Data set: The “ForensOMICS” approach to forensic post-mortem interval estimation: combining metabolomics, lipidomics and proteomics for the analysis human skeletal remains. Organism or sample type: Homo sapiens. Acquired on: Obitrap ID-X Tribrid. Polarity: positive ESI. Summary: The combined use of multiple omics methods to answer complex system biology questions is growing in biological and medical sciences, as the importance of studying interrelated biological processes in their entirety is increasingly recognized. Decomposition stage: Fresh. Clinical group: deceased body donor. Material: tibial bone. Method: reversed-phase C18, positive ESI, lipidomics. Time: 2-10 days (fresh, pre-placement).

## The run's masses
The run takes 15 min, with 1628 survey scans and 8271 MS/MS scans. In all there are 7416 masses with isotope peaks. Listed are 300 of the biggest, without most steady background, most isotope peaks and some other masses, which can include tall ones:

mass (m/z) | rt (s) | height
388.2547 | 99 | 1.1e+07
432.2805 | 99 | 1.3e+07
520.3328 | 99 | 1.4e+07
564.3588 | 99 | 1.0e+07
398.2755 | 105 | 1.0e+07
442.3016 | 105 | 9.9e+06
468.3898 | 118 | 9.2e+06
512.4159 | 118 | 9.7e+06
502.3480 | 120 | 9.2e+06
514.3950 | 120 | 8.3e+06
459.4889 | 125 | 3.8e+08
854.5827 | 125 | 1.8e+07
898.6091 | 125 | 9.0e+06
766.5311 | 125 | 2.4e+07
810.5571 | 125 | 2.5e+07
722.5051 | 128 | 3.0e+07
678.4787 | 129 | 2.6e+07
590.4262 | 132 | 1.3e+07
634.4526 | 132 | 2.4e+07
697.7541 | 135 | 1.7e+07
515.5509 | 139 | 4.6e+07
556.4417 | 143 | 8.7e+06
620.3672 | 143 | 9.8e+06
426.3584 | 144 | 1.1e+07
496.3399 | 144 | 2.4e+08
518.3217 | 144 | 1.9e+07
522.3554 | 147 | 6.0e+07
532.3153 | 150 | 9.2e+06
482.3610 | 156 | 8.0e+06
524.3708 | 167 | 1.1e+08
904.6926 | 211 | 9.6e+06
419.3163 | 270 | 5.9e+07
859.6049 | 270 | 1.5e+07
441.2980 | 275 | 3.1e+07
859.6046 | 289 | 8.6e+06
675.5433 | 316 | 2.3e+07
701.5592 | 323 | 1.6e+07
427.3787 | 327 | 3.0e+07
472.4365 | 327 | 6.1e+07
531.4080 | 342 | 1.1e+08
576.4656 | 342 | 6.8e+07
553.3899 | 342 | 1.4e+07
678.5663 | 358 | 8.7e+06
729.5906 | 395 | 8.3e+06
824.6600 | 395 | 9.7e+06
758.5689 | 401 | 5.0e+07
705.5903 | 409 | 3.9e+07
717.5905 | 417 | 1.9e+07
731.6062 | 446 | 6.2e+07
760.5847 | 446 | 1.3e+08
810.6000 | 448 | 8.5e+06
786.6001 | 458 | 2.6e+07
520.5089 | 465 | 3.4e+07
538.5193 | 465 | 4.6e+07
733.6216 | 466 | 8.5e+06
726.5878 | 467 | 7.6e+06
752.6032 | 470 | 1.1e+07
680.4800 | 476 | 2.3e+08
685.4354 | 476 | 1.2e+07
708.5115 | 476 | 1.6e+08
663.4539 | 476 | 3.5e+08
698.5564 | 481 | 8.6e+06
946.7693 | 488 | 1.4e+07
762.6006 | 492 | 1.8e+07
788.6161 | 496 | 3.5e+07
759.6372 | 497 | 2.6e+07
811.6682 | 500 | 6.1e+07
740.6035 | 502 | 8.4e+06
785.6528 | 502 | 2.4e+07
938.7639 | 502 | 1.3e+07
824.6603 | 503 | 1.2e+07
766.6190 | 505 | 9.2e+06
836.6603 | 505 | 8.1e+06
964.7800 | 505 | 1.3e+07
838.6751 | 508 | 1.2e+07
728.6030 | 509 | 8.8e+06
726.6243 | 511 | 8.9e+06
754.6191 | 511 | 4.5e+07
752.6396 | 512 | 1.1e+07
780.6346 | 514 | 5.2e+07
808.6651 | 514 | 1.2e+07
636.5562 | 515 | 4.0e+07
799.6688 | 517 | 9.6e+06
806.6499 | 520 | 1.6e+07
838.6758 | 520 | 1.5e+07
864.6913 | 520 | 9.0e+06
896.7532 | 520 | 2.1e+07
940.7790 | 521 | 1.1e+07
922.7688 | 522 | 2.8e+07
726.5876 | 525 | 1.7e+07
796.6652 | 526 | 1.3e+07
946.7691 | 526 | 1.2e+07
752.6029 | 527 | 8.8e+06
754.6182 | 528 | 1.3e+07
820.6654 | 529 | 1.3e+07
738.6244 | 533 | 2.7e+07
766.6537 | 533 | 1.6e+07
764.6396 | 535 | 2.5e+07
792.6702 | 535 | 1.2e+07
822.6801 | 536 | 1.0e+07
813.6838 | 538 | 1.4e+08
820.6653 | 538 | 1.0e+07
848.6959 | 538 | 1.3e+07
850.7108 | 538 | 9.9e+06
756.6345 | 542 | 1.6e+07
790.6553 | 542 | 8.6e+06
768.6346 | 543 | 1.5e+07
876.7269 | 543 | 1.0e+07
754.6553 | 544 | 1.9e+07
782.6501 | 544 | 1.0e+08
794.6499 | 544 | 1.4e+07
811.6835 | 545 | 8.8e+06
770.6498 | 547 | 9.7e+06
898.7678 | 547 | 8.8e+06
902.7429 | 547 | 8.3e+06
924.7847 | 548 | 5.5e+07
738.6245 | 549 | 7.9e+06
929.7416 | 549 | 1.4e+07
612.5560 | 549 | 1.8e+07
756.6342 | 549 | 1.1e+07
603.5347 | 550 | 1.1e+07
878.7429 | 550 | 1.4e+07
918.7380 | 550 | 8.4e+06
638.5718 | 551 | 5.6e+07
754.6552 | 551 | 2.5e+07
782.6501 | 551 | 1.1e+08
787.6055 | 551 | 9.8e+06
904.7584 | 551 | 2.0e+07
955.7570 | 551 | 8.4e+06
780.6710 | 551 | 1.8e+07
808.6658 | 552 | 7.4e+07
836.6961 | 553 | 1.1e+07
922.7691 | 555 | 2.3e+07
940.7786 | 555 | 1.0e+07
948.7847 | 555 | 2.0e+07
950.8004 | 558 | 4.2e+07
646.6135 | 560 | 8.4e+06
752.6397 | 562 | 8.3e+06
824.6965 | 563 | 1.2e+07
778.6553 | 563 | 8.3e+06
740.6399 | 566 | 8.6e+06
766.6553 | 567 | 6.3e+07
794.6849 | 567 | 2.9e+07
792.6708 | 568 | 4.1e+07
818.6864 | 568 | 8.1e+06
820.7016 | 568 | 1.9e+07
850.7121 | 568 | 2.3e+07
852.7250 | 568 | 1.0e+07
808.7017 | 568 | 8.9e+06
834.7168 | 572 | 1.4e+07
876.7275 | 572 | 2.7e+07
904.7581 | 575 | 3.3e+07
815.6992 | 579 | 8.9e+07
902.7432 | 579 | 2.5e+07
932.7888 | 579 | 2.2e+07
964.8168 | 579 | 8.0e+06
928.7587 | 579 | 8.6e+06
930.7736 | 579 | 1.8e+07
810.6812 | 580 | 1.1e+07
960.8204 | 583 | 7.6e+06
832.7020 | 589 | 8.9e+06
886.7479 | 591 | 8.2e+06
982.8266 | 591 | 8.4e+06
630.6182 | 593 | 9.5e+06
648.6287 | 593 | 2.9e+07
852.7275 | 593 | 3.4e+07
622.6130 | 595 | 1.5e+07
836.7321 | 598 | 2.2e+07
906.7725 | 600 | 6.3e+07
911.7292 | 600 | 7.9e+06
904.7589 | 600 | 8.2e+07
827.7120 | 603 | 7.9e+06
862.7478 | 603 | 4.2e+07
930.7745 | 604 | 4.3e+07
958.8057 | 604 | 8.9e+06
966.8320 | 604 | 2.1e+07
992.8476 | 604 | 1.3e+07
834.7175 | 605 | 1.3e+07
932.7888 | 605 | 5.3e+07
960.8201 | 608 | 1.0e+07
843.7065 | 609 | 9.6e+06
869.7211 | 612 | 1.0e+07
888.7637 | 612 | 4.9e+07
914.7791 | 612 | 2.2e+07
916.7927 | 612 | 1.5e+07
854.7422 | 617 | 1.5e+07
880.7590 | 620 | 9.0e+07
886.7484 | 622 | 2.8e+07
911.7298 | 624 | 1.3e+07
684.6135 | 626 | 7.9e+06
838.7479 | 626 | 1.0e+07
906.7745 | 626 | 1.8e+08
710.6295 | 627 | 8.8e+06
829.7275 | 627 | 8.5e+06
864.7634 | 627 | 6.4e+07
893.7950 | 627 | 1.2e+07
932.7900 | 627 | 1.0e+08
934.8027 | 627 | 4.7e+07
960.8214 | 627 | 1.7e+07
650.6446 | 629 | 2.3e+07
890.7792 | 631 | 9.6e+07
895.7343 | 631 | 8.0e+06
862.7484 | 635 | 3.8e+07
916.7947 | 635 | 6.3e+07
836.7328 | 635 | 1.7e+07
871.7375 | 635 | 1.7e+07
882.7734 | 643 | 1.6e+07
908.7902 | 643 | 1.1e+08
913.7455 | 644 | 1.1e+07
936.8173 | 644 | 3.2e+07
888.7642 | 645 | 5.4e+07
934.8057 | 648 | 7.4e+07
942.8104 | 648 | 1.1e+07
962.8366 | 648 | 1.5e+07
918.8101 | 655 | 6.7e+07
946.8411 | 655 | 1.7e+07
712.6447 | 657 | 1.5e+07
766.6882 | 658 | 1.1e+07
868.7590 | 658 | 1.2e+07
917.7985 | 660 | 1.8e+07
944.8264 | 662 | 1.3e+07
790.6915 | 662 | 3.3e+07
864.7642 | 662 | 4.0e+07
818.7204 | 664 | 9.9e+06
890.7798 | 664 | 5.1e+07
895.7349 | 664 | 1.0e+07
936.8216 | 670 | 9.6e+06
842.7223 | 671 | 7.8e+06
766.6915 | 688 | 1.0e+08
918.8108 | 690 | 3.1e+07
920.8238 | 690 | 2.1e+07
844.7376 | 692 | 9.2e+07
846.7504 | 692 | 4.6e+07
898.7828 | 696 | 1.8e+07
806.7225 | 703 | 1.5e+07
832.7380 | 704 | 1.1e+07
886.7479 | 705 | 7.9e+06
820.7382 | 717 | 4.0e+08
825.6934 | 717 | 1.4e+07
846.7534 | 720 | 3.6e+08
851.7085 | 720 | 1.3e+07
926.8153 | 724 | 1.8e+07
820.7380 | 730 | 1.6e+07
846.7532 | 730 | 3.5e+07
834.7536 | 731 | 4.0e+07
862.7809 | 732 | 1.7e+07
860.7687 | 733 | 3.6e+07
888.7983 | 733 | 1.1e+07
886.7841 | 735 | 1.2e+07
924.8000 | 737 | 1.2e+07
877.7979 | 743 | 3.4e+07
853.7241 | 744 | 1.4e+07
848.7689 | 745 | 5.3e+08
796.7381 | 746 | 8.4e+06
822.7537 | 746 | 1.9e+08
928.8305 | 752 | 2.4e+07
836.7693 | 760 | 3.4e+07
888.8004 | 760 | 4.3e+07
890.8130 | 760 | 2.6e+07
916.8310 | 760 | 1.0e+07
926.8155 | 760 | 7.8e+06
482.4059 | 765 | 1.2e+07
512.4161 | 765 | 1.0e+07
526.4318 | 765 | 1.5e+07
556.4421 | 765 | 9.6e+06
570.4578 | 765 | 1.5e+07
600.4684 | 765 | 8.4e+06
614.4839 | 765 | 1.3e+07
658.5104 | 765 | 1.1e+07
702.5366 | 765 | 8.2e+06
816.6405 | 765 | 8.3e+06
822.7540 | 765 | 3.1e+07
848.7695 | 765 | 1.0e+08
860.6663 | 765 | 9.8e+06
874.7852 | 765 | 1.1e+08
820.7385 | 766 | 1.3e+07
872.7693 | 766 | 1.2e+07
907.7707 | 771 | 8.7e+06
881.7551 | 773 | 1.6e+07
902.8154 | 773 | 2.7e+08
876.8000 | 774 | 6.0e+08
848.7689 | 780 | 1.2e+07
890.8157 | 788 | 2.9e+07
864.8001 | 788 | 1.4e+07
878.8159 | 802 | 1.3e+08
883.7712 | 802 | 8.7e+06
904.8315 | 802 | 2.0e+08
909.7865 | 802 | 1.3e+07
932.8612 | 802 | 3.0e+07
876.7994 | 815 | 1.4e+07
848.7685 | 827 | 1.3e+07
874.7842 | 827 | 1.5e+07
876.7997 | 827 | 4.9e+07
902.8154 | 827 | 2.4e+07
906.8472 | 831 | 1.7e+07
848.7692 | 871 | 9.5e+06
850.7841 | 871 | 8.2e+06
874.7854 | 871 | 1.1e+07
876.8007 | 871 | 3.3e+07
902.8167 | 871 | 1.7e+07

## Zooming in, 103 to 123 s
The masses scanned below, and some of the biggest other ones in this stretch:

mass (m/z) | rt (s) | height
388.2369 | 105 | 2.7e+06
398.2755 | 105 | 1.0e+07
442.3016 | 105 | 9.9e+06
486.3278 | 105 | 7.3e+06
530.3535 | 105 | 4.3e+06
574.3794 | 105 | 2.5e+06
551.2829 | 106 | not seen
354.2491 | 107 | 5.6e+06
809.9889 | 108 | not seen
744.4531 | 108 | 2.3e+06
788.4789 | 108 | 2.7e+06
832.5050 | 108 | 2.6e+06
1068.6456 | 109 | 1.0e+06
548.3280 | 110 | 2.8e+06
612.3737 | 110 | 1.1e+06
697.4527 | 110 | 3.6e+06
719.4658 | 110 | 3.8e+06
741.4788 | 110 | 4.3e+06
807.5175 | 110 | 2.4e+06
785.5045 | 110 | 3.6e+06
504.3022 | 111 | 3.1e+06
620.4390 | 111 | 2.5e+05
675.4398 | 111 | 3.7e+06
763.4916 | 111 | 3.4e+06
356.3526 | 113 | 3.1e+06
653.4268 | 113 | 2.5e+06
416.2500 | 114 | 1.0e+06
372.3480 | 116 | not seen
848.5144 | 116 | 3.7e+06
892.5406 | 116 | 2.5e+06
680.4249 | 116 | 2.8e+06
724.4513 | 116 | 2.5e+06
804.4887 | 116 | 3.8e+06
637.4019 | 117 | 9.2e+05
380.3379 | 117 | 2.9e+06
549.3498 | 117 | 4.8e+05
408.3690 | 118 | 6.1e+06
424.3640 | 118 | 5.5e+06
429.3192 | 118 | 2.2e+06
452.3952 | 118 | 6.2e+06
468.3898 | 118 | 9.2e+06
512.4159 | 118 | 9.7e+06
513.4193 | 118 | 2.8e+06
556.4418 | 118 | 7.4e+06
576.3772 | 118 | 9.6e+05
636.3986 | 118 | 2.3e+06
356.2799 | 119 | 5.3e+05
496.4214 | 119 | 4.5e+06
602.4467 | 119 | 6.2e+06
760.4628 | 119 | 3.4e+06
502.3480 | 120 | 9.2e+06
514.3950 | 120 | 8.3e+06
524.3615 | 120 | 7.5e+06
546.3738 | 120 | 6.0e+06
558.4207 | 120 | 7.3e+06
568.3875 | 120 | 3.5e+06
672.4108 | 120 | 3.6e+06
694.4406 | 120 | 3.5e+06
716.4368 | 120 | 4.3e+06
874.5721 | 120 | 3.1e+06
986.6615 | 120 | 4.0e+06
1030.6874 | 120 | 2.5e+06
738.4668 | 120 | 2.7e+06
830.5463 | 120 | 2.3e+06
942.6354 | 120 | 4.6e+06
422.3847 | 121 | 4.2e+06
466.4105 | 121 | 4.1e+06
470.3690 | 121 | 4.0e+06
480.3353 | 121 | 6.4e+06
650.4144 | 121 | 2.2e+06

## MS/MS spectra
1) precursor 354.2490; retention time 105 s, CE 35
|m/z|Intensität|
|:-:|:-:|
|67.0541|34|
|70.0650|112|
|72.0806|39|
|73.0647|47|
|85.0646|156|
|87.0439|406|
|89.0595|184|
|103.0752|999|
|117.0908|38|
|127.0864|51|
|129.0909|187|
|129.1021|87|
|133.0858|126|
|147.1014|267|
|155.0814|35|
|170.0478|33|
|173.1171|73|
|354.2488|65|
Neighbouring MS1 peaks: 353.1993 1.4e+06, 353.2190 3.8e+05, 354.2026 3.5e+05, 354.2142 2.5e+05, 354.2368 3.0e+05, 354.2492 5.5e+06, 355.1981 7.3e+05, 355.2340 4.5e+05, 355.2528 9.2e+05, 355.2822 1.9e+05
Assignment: C16H36NO7+; most likely C16H32O7 as [M+NH4]+. No structure assigned.
Fragment ions:
- 73.0647 = C4H9O+
- 85.0646 = C5H9O+
- 87.0439 = C4H7O2+
- 89.0595 = C4H9O2+
- 103.0752 = C5H11O2+
- 129.0909 = C7H13O2+
- 147.1014 = C7H15O3+
- 173.1171 = C9H17O3+
- 354.2488 = C16H36NO7+ (precursor)

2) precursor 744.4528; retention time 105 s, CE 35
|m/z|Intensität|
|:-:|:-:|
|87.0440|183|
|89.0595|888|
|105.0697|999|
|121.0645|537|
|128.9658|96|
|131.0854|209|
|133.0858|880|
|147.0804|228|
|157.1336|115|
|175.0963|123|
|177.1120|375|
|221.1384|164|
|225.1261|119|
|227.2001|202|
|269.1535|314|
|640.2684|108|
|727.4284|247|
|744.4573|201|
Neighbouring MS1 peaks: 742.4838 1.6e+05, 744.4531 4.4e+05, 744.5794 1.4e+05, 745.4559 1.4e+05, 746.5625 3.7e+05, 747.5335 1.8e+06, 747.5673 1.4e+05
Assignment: C38H66NO13+; most likely C38H62O13 as [M+NH4]+. No structure assigned.
Fragment ions:
- 87.0440 = C4H7O2+
- 89.0595 = C4H9O2+
- 105.0697 = C8H9+
- 121.0645 = C8H9O+
- 131.0854 = C10H11+
- 147.0804 = C10H11O+
- 175.0963 = C8H15O4+
- 221.1384 = C10H21O5+
- 225.1261 = C16H17O+
- 227.2001 = C14H27O2+
- 269.1535 = C18H21O2+
- 744.4573 = C38H66NO13+ (precursor)

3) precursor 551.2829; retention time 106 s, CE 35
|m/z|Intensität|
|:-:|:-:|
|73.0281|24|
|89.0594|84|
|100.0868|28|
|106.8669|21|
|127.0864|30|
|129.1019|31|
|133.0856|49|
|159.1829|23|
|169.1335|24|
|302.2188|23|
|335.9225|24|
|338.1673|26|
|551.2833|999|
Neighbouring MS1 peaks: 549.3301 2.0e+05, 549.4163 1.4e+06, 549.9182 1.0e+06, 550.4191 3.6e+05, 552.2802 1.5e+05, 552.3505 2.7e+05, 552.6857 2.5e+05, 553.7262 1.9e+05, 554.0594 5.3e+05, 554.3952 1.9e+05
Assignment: Low-mass fragments fit 169.1335 C9H17N2O+, 129.1019 C6H13N2O+, 127.0864 C6H11N2O+, 100.0868 C4H10N3+, 89.0594 C4H9O2+, 73.0281 C3H5O2+. Possible markers: 89.0594 (polyethylene glycol unit). No confident formula. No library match.

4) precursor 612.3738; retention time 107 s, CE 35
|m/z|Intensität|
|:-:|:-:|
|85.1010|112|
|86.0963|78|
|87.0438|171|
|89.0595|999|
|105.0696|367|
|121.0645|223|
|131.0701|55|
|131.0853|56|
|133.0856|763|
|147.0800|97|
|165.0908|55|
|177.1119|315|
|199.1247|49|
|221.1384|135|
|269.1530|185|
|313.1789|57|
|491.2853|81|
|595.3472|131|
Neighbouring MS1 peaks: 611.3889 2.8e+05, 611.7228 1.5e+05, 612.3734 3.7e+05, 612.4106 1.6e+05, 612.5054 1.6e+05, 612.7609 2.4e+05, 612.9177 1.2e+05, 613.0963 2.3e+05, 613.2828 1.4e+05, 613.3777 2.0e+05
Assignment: C32H54NO10+; most likely C32H50O10 as [M+NH4]+. No structure assigned. The spectrum may be mixed.
Chance of each structure for C32H50O10 [M+NH4]+:
- CC(c1ccccc1)c1ccc(OCCOCCOCCOCCOCCOCCOCCOCCOCCO)cc1 (in silico), p=0.09
- OCCOCCOCCOCCOCCOCCOCCOCCOCCOc1ccccc1CCc1ccccc1 (in silico), p=0.03
- something else, p=0.88
Fragment ions:
- 85.1010 = C6H13+
- 87.0438 = C4H7O2+
- 89.0595 = C4H9O2+
- 105.0696 = C8H9+
- 121.0645 = C8H9O+
- 131.0701 = C6H11O3+
- 131.0853 = C10H11+
- 147.0800 = C10H11O+
- 165.0908 = C10H13O2+
- 221.1384 = C10H21O5+
- 269.1530 = C18H21O2+
- 313.1789 = C20H25O3+
- 491.2853 = C24H43O10+
- 595.3472 = C32H51O10+ (NH3 lost)

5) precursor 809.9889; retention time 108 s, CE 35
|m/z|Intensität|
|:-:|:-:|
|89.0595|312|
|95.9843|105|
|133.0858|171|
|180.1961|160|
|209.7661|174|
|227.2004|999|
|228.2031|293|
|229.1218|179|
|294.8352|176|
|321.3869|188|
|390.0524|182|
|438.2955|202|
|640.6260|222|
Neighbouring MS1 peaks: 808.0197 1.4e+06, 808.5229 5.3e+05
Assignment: Low-mass fragments fit 89.0595 C4H9O2+. Possible markers: 89.0595 (polyethylene glycol unit). No confident formula. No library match.

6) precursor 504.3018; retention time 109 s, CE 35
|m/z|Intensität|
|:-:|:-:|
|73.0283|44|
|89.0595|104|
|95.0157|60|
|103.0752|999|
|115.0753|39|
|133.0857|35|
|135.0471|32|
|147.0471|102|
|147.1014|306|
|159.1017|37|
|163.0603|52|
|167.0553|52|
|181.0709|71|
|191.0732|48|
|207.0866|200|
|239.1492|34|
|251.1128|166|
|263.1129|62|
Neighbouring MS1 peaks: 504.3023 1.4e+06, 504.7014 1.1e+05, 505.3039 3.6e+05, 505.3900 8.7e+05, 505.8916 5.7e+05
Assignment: Low-mass fragments fit 147.1014 C7H15O3+, 103.0752 C5H11O2+, 89.0595 C4H9O2+. No confident formula. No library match.

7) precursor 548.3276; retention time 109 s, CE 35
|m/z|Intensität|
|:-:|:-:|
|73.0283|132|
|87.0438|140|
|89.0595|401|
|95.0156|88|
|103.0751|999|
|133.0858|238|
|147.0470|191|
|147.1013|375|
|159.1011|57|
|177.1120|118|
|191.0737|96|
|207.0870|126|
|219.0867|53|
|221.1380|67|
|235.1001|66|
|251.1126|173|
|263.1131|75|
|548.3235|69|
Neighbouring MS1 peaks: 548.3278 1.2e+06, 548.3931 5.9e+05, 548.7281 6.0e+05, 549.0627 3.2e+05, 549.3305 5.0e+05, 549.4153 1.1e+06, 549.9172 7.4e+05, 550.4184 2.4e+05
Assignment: Best ion formula, uncertain: C23H50NO13+. The call may need more than this one scan. The spectrum may be mixed.
Chance of each structure for C23H46O13 [M+NH4]+:
- O=COCCOCCOCCOCCOCCOCCOCCOCCOCCOCCOCCO (in silico), p=0.12
- something else, p=0.88
Fragment ions:
- 73.0283 = C3H5O2+
- 87.0438 = C4H7O2+
- 89.0595 = C4H9O2+
- 103.0751 = C5H11O2+
- 147.1013 = C7H15O3+
- 159.1011 = C8H15O3+
- 219.0867 = C9H15O6+
- 221.1380 = C10H21O5+
- 251.1126 = C10H19O7+
- 548.3235 = C23H50NO13+ (precursor)

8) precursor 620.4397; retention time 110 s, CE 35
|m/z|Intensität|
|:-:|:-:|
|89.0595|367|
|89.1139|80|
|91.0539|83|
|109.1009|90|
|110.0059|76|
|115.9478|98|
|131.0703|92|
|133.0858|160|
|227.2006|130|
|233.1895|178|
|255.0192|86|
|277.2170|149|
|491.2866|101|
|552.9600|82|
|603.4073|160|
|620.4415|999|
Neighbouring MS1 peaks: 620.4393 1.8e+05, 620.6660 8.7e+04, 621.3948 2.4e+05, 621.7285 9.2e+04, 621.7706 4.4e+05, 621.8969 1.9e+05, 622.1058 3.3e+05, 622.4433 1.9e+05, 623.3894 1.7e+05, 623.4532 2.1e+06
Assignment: Low-mass fragments fit 131.0703 C6H11O3+, 109.1009 C8H13+, 91.0539 C7H7+, 89.0595 C4H9O2+. Possible markers: 91.0539 (benzyl or tropylium), 89.0595 (polyethylene glycol unit). No confident formula. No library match.

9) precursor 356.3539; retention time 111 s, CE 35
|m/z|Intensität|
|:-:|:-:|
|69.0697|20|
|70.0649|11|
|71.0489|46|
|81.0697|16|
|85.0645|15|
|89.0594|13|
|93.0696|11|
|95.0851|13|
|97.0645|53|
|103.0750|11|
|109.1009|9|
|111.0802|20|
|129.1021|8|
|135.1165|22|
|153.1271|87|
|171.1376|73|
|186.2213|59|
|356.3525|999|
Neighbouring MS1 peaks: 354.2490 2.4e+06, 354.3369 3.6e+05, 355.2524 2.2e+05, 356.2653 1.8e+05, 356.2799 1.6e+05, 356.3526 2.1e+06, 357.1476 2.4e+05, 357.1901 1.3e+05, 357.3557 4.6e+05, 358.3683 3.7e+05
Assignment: Low-mass fragments fit 171.1376 C10H19O2+, 153.1271 C10H17O+, 135.1165 C10H15+, 129.1021 C6H13N2O+, 111.0802 C7H11O+, 109.1009 C8H13+, 103.0750 C5H11O2+, 97.0645 C6H9O+, 95.0851 C7H11+, 93.0696 C7H9+, 89.0594 C4H9O2+, 85.0645 C5H9O+, 81.0697 C6H9+, 71.0489 C4H7O+, 70.0649 C4H8N+, 69.0697 C5H9+. No confident formula. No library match.

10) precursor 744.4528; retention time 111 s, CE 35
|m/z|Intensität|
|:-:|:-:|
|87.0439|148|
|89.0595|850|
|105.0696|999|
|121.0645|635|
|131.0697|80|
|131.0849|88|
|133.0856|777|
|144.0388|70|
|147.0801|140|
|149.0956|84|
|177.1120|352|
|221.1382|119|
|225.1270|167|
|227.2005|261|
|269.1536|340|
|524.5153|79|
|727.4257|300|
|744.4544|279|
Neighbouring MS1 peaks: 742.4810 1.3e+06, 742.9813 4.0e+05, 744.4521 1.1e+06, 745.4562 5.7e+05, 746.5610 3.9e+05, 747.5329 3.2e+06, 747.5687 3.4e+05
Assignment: C38H66NO13+; most likely C38H62O13 as [M+NH4]+. No structure assigned.
Fragment ions:
- 87.0439 = C4H7O2+
- 89.0595 = C4H9O2+
- 105.0696 = C8H9+
- 121.0645 = C8H9O+
- 131.0697 = C6H11O3+
- 131.0849 = C10H11+
- 147.0801 = C10H11O+
- 149.0956 = C10H13O+
- 221.1382 = C10H21O5+
- 225.1270 = C16H17O+
- 227.2005 = C14H27O2+
- 269.1536 = C18H21O2+
- 727.4257 = C38H63O13+ (NH3 lost)
- 744.4544 = C38H66NO13+ (precursor)

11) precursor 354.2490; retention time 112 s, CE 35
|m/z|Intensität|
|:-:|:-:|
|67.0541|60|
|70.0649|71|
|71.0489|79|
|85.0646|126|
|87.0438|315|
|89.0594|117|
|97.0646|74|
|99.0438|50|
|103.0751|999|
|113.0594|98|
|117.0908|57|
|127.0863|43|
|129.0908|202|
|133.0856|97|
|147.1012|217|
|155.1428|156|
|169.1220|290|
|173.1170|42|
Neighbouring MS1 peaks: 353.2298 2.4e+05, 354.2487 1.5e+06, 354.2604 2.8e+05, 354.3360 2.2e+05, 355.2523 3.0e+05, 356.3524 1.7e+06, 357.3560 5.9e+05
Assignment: C16H36NO7+; most likely C16H32O7 as [M+NH4]+. No structure assigned. A better scan would help confirm this.
Fragment ions:
- 67.0541 = C5H7+
- 71.0489 = C4H7O+
- 85.0646 = C5H9O+
- 87.0438 = C4H7O2+
- 89.0594 = C4H9O2+
- 97.0646 = C6H9O+
- 99.0438 = C5H7O2+
- 103.0751 = C5H11O2+
- 113.0594 = C6H9O2+
- 117.0908 = C6H13O2+
- 129.0908 = C7H13O2+
- 147.1012 = C7H15O3+
- 155.1428 = C10H19O+
- 169.1220 = C10H17O2+
- 173.1170 = C9H17O3+

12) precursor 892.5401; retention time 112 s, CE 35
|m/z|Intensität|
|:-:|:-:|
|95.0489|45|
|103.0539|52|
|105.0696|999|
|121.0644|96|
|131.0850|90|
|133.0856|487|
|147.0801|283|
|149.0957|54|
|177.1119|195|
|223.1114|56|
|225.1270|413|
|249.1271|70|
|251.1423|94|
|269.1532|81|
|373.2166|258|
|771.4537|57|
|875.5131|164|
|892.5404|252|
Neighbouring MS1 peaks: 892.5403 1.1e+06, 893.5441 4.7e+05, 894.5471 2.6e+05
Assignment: Best ion formula, uncertain: C48H78NO14+.
Chance of each structure for C48H74O14 [M+NH4]+:
- CC(c1ccccc1)c1ccc(OCCOCCOCCOCCOCCOCCOCCOCCOCCOCCOCCOCCOCCO)c(C(C)c2ccccc2)c1, p=0.23
- something else, p=0.77
Fragment ions:
- 95.0489 = C6H7O+
- 103.0539 = C8H7+
- 105.0696 = C8H9+
- 121.0644 = C8H9O+
- 131.0850 = C10H11+
- 147.0801 = C10H11O+
- 149.0957 = C10H13O+
- 223.1114 = C16H15O+
- 225.1270 = C16H17O+
- 249.1271 = C18H17O+
- 251.1423 = C18H19O+
- 269.1532 = C18H21O2+
- 373.2166 = C26H29O2+
- 875.5131 = C48H75O14+ (NH3 lost)
- 892.5404 = C48H78NO14+ (precursor)

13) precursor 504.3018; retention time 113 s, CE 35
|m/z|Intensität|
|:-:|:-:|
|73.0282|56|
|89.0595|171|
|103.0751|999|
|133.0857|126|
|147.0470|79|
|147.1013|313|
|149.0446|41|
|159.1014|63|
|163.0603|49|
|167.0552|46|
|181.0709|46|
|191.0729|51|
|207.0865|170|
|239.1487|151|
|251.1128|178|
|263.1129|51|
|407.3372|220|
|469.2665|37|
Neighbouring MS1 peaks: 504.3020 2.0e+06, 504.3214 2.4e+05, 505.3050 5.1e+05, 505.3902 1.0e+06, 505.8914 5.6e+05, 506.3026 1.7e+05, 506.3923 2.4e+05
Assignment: Low-mass fragments fit 159.1014 C8H15O3+, 147.1013 C7H15O3+, 103.0751 C5H11O2+, 89.0595 C4H9O2+, 73.0282 C3H5O2+. Possible markers: 89.0595 (polyethylene glycol unit). No confident formula. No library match.

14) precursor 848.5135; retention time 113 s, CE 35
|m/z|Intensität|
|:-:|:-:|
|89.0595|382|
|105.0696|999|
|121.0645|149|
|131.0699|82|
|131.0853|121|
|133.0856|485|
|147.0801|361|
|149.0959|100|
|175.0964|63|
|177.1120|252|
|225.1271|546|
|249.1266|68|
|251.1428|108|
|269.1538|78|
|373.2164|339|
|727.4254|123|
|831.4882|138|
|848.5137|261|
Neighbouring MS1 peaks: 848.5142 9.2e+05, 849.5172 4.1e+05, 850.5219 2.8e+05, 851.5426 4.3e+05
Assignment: Best ion formula, uncertain: C46H74NO13+. A better scan would help confirm this.
Fragment ions:
- 105.0696 = C8H9+
- 121.0645 = C8H9O+
- 131.0699 = C6H11O3+
- 131.0853 = C10H11+
- 147.0801 = C10H11O+
- 149.0959 = C10H13O+
- 175.0964 = C8H15O4+
- 225.1271 = C16H17O+
- 249.1266 = C18H17O+
- 251.1428 = C18H19O+
- 269.1538 = C18H21O2+
- 373.2164 = C26H29O2+
- 727.4254 = C38H63O13+
- 831.4882 = C46H71O13+ (NH3 lost)
- 848.5137 = C46H74NO13+ (precursor)

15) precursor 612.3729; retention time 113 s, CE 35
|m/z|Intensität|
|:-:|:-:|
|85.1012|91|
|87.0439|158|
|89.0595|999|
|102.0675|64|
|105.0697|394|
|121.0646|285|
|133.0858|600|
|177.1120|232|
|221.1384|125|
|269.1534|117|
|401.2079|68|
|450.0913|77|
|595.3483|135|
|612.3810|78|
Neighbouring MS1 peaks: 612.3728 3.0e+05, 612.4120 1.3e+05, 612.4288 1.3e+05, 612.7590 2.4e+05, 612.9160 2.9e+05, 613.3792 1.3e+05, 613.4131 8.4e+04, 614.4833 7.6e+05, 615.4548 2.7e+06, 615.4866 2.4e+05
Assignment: C32H54NO10+; most likely C32H50O10 as [M+NH4]+. No structure assigned. The spectrum may be mixed.
Chance of each structure for C32H50O10 [M+NH4]+:
- CC(c1ccccc1)c1ccc(OCCOCCOCCOCCOCCOCCOCCOCCOCCO)cc1 (in silico), p=0.09
- OCCOCCOCCOCCOCCOCCOCCOCCOCCOc1ccccc1CCc1ccccc1 (in silico), p=0.03
- something else, p=0.88
Fragment ions:
- 85.1012 = C6H13+
- 87.0439 = C4H7O2+
- 89.0595 = C4H9O2+
- 105.0697 = C8H9+
- 121.0646 = C8H9O+
- 221.1384 = C10H21O5+
- 269.1534 = C18H21O2+
- 595.3483 = C32H51O10+ (NH3 lost)

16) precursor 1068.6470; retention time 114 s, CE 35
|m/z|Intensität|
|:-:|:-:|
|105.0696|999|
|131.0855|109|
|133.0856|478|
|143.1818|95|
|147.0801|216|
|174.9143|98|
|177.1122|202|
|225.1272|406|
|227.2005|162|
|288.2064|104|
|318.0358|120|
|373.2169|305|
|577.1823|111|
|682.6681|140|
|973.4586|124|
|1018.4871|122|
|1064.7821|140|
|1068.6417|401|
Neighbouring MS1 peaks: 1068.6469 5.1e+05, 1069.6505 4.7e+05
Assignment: Low-mass fragments fit 131.0855 C10H11+, 105.0696 C8H9+. No confident formula. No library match.

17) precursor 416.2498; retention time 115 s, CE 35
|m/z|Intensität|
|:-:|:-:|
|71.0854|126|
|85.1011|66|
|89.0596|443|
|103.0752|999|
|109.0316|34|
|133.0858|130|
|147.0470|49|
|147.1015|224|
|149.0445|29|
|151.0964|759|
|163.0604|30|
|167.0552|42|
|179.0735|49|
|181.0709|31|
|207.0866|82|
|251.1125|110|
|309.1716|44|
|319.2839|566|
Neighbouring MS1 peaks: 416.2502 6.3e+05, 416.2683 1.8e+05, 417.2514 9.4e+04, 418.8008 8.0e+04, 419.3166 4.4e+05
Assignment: Low-mass fragments fit 151.0964 C6H15O4+, 147.1015 C7H15O3+, 103.0752 C5H11O2+, 89.0596 C4H9O2+, 85.1011 C6H13+, 71.0854 C5H11+. Possible markers: 89.0596 (polyethylene glycol unit). No confident formula. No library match.

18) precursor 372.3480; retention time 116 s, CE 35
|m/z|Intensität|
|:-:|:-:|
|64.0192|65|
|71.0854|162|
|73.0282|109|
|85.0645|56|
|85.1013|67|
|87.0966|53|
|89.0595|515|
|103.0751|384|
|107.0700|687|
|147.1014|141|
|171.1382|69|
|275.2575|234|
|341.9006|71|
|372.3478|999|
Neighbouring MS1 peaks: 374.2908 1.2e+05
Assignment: Candidate ion formulas, none certain: C22H46NO3+, score 0.57. If right, neutral C22H45NO3, [M+H]+. Assuming C22H46NO3+: peaks explained: 275.2575 C16H35O3+, 171.1382 C10H19O2+, 147.1014 C7H15O3+, 107.0700 C4H11O3+, 103.0751 C5H11O2+, 85.1013 C6H13+, 85.0645 C5H9O+, 73.0282 C3H5O2+, 71.0854 C5H11+. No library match.

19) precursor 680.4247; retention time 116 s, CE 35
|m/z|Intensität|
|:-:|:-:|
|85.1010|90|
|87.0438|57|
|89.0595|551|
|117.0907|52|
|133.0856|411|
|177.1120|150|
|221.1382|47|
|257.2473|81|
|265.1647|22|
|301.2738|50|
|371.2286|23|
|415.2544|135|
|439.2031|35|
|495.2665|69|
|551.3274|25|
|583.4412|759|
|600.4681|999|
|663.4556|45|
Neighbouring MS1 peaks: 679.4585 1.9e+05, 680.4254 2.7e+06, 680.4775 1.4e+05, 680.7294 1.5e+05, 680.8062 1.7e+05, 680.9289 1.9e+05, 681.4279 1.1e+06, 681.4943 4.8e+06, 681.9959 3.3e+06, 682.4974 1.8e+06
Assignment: The ion is C30H66NO13S+.
Fragment ions:
- 85.1010 = C6H13+
- 87.0438 = C4H7O2+
- 89.0595 = C4H9O2+
- 117.0907 = C6H13O2+
- 221.1382 = C10H21O5+
- 257.2473 = C16H33O2+
- 301.2738 = C18H37O3+
- 415.2544 = C18H39O10+
- 583.4412 = C30H63O10+ (H3NO3S lost)

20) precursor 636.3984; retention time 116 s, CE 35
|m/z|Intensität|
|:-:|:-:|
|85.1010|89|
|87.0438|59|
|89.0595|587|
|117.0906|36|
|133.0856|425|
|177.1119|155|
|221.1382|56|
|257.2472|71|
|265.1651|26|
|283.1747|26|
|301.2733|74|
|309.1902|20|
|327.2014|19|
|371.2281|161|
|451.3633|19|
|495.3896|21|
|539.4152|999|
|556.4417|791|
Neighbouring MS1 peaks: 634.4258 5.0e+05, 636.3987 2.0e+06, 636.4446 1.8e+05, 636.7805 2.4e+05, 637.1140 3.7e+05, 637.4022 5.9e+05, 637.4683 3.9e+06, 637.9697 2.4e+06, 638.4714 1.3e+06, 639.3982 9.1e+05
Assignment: Likely CCCCCCCCCCCCOCCOCCOCCOCCOCCOCCOCCOCCOS(=O)(=O)O or a close isomer (C28H58O12S, [M+NH4]+). Likely class: Organic sulfuric acids and derivatives.
Fragment ions:
- 85.1010 = C6H13+
- 87.0438 = C4H7O2+
- 89.0595 = C4H9O2+
- 221.1382 = C10H21O5+
- 257.2472 = C16H33O2+
- 301.2733 = C18H37O3+
- 371.2281 = C16H35O9+
- 539.4152 = C28H59O9+ (H3NO3S lost)

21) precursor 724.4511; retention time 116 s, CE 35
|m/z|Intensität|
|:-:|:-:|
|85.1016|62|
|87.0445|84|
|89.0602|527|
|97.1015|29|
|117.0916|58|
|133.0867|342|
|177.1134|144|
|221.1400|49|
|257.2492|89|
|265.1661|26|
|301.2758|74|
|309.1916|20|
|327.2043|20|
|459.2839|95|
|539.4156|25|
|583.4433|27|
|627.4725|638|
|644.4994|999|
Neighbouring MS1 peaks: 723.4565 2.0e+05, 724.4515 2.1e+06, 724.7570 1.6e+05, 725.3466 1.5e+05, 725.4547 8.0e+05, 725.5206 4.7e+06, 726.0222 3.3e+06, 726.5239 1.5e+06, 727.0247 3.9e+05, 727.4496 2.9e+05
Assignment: Low-mass fragments fit 89.0602 C4H9O2+, 87.0445 C4H7O2+, 85.1016 C6H13+. Possible markers: 89.0602 (polyethylene glycol unit). No confident formula. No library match.

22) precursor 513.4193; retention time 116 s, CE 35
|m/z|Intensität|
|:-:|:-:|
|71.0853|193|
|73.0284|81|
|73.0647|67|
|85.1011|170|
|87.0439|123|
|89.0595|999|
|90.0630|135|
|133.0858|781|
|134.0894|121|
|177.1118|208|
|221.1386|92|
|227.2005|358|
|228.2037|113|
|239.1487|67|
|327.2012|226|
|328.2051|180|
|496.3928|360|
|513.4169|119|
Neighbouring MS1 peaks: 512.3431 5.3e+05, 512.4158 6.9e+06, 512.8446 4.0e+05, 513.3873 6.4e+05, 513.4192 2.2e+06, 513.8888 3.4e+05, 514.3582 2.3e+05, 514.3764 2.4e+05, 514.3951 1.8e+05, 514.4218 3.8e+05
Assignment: [M+NH4]+ of C26H54O8; a weak lead is Dodecylheptaglycol, CCCCCCCCCCCCOCCOCCOCCOCCOCCOCCOCCO or something close to it. Likely class: Organooxygen compounds. What was isolated is the M+1 isotope of that ion.

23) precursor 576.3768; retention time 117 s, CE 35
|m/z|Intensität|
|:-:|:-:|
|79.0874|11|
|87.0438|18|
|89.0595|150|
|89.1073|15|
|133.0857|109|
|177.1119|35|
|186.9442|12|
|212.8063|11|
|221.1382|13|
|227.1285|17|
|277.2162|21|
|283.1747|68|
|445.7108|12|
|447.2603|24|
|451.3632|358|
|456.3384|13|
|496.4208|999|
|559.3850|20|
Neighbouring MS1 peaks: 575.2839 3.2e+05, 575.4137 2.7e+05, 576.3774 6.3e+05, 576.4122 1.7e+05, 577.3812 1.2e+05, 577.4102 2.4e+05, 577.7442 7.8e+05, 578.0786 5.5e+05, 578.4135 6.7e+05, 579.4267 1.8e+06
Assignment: Neutral losses: SO3 to 496.4208. Low-mass fragments fit 89.0595 C4H9O2+. Possible markers: 89.0595 (polyethylene glycol unit). No confident formula. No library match.

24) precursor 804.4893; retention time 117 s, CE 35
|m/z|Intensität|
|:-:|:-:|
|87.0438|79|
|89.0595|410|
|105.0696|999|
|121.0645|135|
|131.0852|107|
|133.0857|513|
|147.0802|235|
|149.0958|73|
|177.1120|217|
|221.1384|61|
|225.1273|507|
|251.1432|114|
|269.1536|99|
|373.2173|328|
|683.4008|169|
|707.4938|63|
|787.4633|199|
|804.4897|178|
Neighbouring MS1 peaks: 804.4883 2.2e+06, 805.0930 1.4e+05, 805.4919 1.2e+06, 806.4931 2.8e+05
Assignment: C44H70NO12+; most likely C44H66O12 as [M+NH4]+. No structure assigned.
Fragment ions:
- 87.0438 = C4H7O2+
- 105.0696 = C8H9+
- 121.0645 = C8H9O+
- 131.0852 = C10H11+
- 147.0802 = C10H11O+
- 149.0958 = C10H13O+
- 225.1273 = C16H17O+
- 251.1432 = C18H19O+
- 269.1536 = C18H21O2+
- 683.4008 = C36H59O12+
- 787.4633 = C44H67O12+ (NH3 lost)
- 804.4897 = C44H70NO12+ (precursor)

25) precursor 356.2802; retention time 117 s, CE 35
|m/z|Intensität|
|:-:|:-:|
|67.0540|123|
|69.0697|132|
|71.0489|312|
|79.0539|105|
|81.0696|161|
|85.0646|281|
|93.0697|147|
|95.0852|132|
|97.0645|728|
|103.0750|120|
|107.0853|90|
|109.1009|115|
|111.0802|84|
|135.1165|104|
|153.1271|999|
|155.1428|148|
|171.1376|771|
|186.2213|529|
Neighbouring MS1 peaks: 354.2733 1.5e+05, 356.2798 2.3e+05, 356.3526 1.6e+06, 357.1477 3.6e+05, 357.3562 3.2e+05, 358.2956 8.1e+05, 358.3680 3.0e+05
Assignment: Best ion formula, uncertain: C20H38NO4+. A better scan would help confirm this. The spectrum may be mixed.
Fragment ions:
- 67.0540 = C5H7+
- 69.0697 = C5H9+
- 71.0489 = C4H7O+
- 79.0539 = C6H7+
- 81.0696 = C6H9+
- 85.0646 = C5H9O+
- 93.0697 = C7H9+
- 95.0852 = C7H11+
- 97.0645 = C6H9O+
- 103.0750 = C5H11O2+
- 107.0853 = C8H11+
- 109.1009 = C8H13+
- 111.0802 = C7H11O+
- 135.1165 = C10H15+
- 153.1271 = C10H17O+
- 155.1428 = C10H19O+
- 171.1376 = C10H19O2+
- 186.2213 = C12H28N+

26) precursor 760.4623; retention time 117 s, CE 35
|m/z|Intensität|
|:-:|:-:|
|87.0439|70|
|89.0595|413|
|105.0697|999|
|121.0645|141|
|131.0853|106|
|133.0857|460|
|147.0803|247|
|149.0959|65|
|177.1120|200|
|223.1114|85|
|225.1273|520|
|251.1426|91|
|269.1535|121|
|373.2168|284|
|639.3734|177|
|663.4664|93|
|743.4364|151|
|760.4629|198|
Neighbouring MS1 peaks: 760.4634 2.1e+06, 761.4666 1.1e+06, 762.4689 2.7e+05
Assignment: Neutral losses: NH3 to 743.4364. Low-mass fragments fit 149.0959 C10H13O+, 131.0853 C10H11+, 121.0645 C8H9O+, 105.0697 C8H9+, 89.0595 C4H9O2+, 87.0439 C4H7O2+. Possible markers: 89.0595 (polyethylene glycol unit). No confident formula. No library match.

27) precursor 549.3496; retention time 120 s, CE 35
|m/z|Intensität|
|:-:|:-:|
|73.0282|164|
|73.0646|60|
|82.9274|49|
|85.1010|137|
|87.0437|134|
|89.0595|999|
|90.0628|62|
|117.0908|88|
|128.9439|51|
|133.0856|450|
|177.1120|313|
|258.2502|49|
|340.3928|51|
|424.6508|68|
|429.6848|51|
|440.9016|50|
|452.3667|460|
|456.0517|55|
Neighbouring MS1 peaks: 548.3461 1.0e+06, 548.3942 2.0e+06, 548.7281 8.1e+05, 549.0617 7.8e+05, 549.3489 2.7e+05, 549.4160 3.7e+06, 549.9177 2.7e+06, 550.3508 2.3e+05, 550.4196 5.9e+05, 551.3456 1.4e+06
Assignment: Low-mass fragments fit 117.0908 C6H13O2+, 89.0595 C4H9O2+, 87.0437 C4H7O2+, 85.1010 C6H13+, 73.0646 C4H9O+, 73.0282 C3H5O2+. Possible markers: 89.0595 (polyethylene glycol unit). No confident formula. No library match. The spectrum may be mixed.

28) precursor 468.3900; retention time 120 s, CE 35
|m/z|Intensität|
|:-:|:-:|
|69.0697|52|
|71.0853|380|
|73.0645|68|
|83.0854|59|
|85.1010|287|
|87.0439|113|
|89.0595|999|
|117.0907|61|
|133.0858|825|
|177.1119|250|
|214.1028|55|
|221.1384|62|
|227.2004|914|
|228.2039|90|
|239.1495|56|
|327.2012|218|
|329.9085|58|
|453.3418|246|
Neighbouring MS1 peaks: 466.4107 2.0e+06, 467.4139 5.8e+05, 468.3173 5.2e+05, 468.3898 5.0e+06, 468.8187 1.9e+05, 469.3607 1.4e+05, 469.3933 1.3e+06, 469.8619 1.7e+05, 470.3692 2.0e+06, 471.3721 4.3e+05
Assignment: C24H54NO7+; most likely C24H50O7 as [M+NH4]+. No structure assigned. A better scan would help confirm this.
Chance of each structure for C24H50O7 [M+NH4]+:
- Hexaethylene glycol monododecyl ether, CCCCCCCCCCCCOCCOCCOCCOCCOCCOCCO, p=0.28
- something else, p=0.72
Fragment ions:
- 69.0697 = C5H9+
- 71.0853 = C5H11+
- 73.0645 = C4H9O+
- 83.0854 = C6H11+
- 85.1010 = C6H13+
- 87.0439 = C4H7O2+
- 117.0907 = C6H13O2+
- 227.2004 = C14H27O2+

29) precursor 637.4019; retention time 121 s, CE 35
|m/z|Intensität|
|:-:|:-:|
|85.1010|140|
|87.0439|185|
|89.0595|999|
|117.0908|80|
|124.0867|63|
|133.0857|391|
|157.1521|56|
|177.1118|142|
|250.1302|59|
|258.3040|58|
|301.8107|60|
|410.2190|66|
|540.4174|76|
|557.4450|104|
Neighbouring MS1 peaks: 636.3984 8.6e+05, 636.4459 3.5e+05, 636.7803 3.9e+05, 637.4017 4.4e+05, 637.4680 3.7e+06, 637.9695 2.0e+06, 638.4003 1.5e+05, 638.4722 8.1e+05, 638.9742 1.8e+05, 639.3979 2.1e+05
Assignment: [M+NH4]+ of C28H58O12S; a weak lead is CCCCCCCCCCCCOCCOCCOCCOCCOCCOCCOCCOCCOS(=O)(=O)O or something close to it. What was isolated is the M+1 isotope of that ion. The spectrum may be mixed.

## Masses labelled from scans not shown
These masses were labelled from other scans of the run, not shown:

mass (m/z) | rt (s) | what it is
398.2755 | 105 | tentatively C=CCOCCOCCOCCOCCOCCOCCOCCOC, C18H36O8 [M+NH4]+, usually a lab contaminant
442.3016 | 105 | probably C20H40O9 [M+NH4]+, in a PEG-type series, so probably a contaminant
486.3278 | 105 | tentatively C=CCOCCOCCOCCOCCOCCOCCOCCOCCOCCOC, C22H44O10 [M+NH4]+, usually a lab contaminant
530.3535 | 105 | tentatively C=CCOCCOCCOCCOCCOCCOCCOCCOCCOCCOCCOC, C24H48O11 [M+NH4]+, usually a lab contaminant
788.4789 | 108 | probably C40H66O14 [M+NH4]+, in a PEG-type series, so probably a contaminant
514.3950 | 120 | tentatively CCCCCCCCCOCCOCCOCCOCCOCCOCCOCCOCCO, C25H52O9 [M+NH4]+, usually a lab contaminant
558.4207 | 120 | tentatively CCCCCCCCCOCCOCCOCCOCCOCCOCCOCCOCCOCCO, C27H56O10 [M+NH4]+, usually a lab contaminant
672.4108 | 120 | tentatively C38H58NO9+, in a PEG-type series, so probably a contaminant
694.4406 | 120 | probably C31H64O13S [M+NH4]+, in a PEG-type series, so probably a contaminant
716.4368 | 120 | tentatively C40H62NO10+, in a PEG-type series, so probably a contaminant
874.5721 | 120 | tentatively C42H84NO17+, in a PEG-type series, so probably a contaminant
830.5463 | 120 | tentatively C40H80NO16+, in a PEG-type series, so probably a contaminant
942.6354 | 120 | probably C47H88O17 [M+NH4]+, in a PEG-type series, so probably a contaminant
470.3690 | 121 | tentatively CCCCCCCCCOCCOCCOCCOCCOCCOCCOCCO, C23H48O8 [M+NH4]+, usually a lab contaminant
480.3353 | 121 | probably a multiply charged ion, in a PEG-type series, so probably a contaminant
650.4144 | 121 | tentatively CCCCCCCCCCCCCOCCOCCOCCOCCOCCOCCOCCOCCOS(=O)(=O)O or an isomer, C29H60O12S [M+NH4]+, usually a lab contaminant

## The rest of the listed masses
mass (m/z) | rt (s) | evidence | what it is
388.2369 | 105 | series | probably an ethoxylated polymer, in a series with steps of C2H4O
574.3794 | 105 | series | probably an ethoxylated polymer, in a series with steps of C2H4O
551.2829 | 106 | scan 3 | unknown
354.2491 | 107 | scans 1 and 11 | probably C16H32O7 [M+NH4]+, in a PEG-type series, so probably a contaminant
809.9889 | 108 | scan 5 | unknown
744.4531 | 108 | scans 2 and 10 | probably C38H62O13 [M+NH4]+, in a PEG-type series, so probably a contaminant
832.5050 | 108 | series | probably an ethoxylated polymer, in a series with steps of C2H4O
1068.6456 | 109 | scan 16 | unknown
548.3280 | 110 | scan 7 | tentatively C23H50NO13+ (the spectrum may be mixed)
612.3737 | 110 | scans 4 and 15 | probably C32H50O10 [M+NH4]+ (the spectrum may be mixed), in a PEG-type series, so probably a contaminant
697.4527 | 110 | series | probably an ethoxylated polymer, in a series with steps of C2H4O
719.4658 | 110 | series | probably an ethoxylated polymer, in a series with steps of C2H4O
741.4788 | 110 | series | probably an ethoxylated polymer, in a series with steps of C2H4O
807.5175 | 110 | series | probably an ethoxylated polymer, in a series with steps of C2H4O
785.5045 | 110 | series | probably an ethoxylated polymer, in a series with steps of C2H4O
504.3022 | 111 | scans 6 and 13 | unknown
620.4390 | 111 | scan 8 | unknown
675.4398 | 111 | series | probably an ethoxylated polymer, in a series with steps of C2H4O
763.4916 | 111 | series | probably an ethoxylated polymer, in a series with steps of C2H4O
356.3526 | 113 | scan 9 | unknown
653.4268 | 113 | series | probably an ethoxylated polymer, in a series with steps of C2H4O
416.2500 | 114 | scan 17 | unknown
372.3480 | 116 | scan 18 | unknown
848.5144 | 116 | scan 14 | tentatively C46H74NO13+, in a PEG-type series, so probably a contaminant
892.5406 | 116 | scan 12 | tentatively C48H78NO14+, in a PEG-type series, so probably a contaminant
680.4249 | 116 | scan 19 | C30H66NO13S+, in a PEG-type series, so probably a contaminant
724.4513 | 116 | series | probably an ethoxylated polymer, in a series with steps of C2H4O
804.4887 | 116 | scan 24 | probably C44H66O12 [M+NH4]+, in a PEG-type series, so probably a contaminant
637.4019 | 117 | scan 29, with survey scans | probably an isotope peak of 636.3986
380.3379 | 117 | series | probably an ethoxylated polymer, in a series with steps of C2H4O
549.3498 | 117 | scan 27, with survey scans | probably an isotope peak of 548.3464
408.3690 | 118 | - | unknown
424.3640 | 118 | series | probably an ethoxylated polymer, in a series with steps of C2H4O
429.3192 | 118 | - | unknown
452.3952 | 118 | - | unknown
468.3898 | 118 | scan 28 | probably C24H50O7 [M+NH4]+, in a PEG-type series, so probably a contaminant
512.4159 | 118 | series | probably an ethoxylated polymer, in a series with steps of C2H4O
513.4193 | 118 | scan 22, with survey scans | probably an isotope peak of 512.4159
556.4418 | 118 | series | probably an ethoxylated polymer, in a series with steps of C2H4O
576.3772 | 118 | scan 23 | unknown
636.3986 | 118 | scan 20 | likely CCCCCCCCCCCCOCCOCCOCCOCCOCCOCCOCCOCCOS(=O)(=O)O or an isomer, C28H58O12S [M+NH4]+, usually a lab contaminant
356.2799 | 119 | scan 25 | tentatively C20H38NO4+ (the spectrum may be mixed)
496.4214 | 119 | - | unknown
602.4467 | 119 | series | probably an ethoxylated polymer, in a series with steps of C2H4O
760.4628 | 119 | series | probably an ethoxylated polymer, in a series with steps of C2H4O
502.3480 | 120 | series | probably an ethoxylated polymer, in a series with steps of C2H4O
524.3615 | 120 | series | probably an ethoxylated polymer, in a series with steps of C2H4O
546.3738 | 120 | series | probably an ethoxylated polymer, in a series with steps of C2H4O
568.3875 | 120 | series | probably an ethoxylated polymer, in a series with steps of C2H4O
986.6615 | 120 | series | probably an ethoxylated polymer, in a series with steps of C2H4O
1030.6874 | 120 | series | probably an ethoxylated polymer, in a series with steps of C2H4O
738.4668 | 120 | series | probably an ethoxylated polymer, in a series with steps of C2H4O
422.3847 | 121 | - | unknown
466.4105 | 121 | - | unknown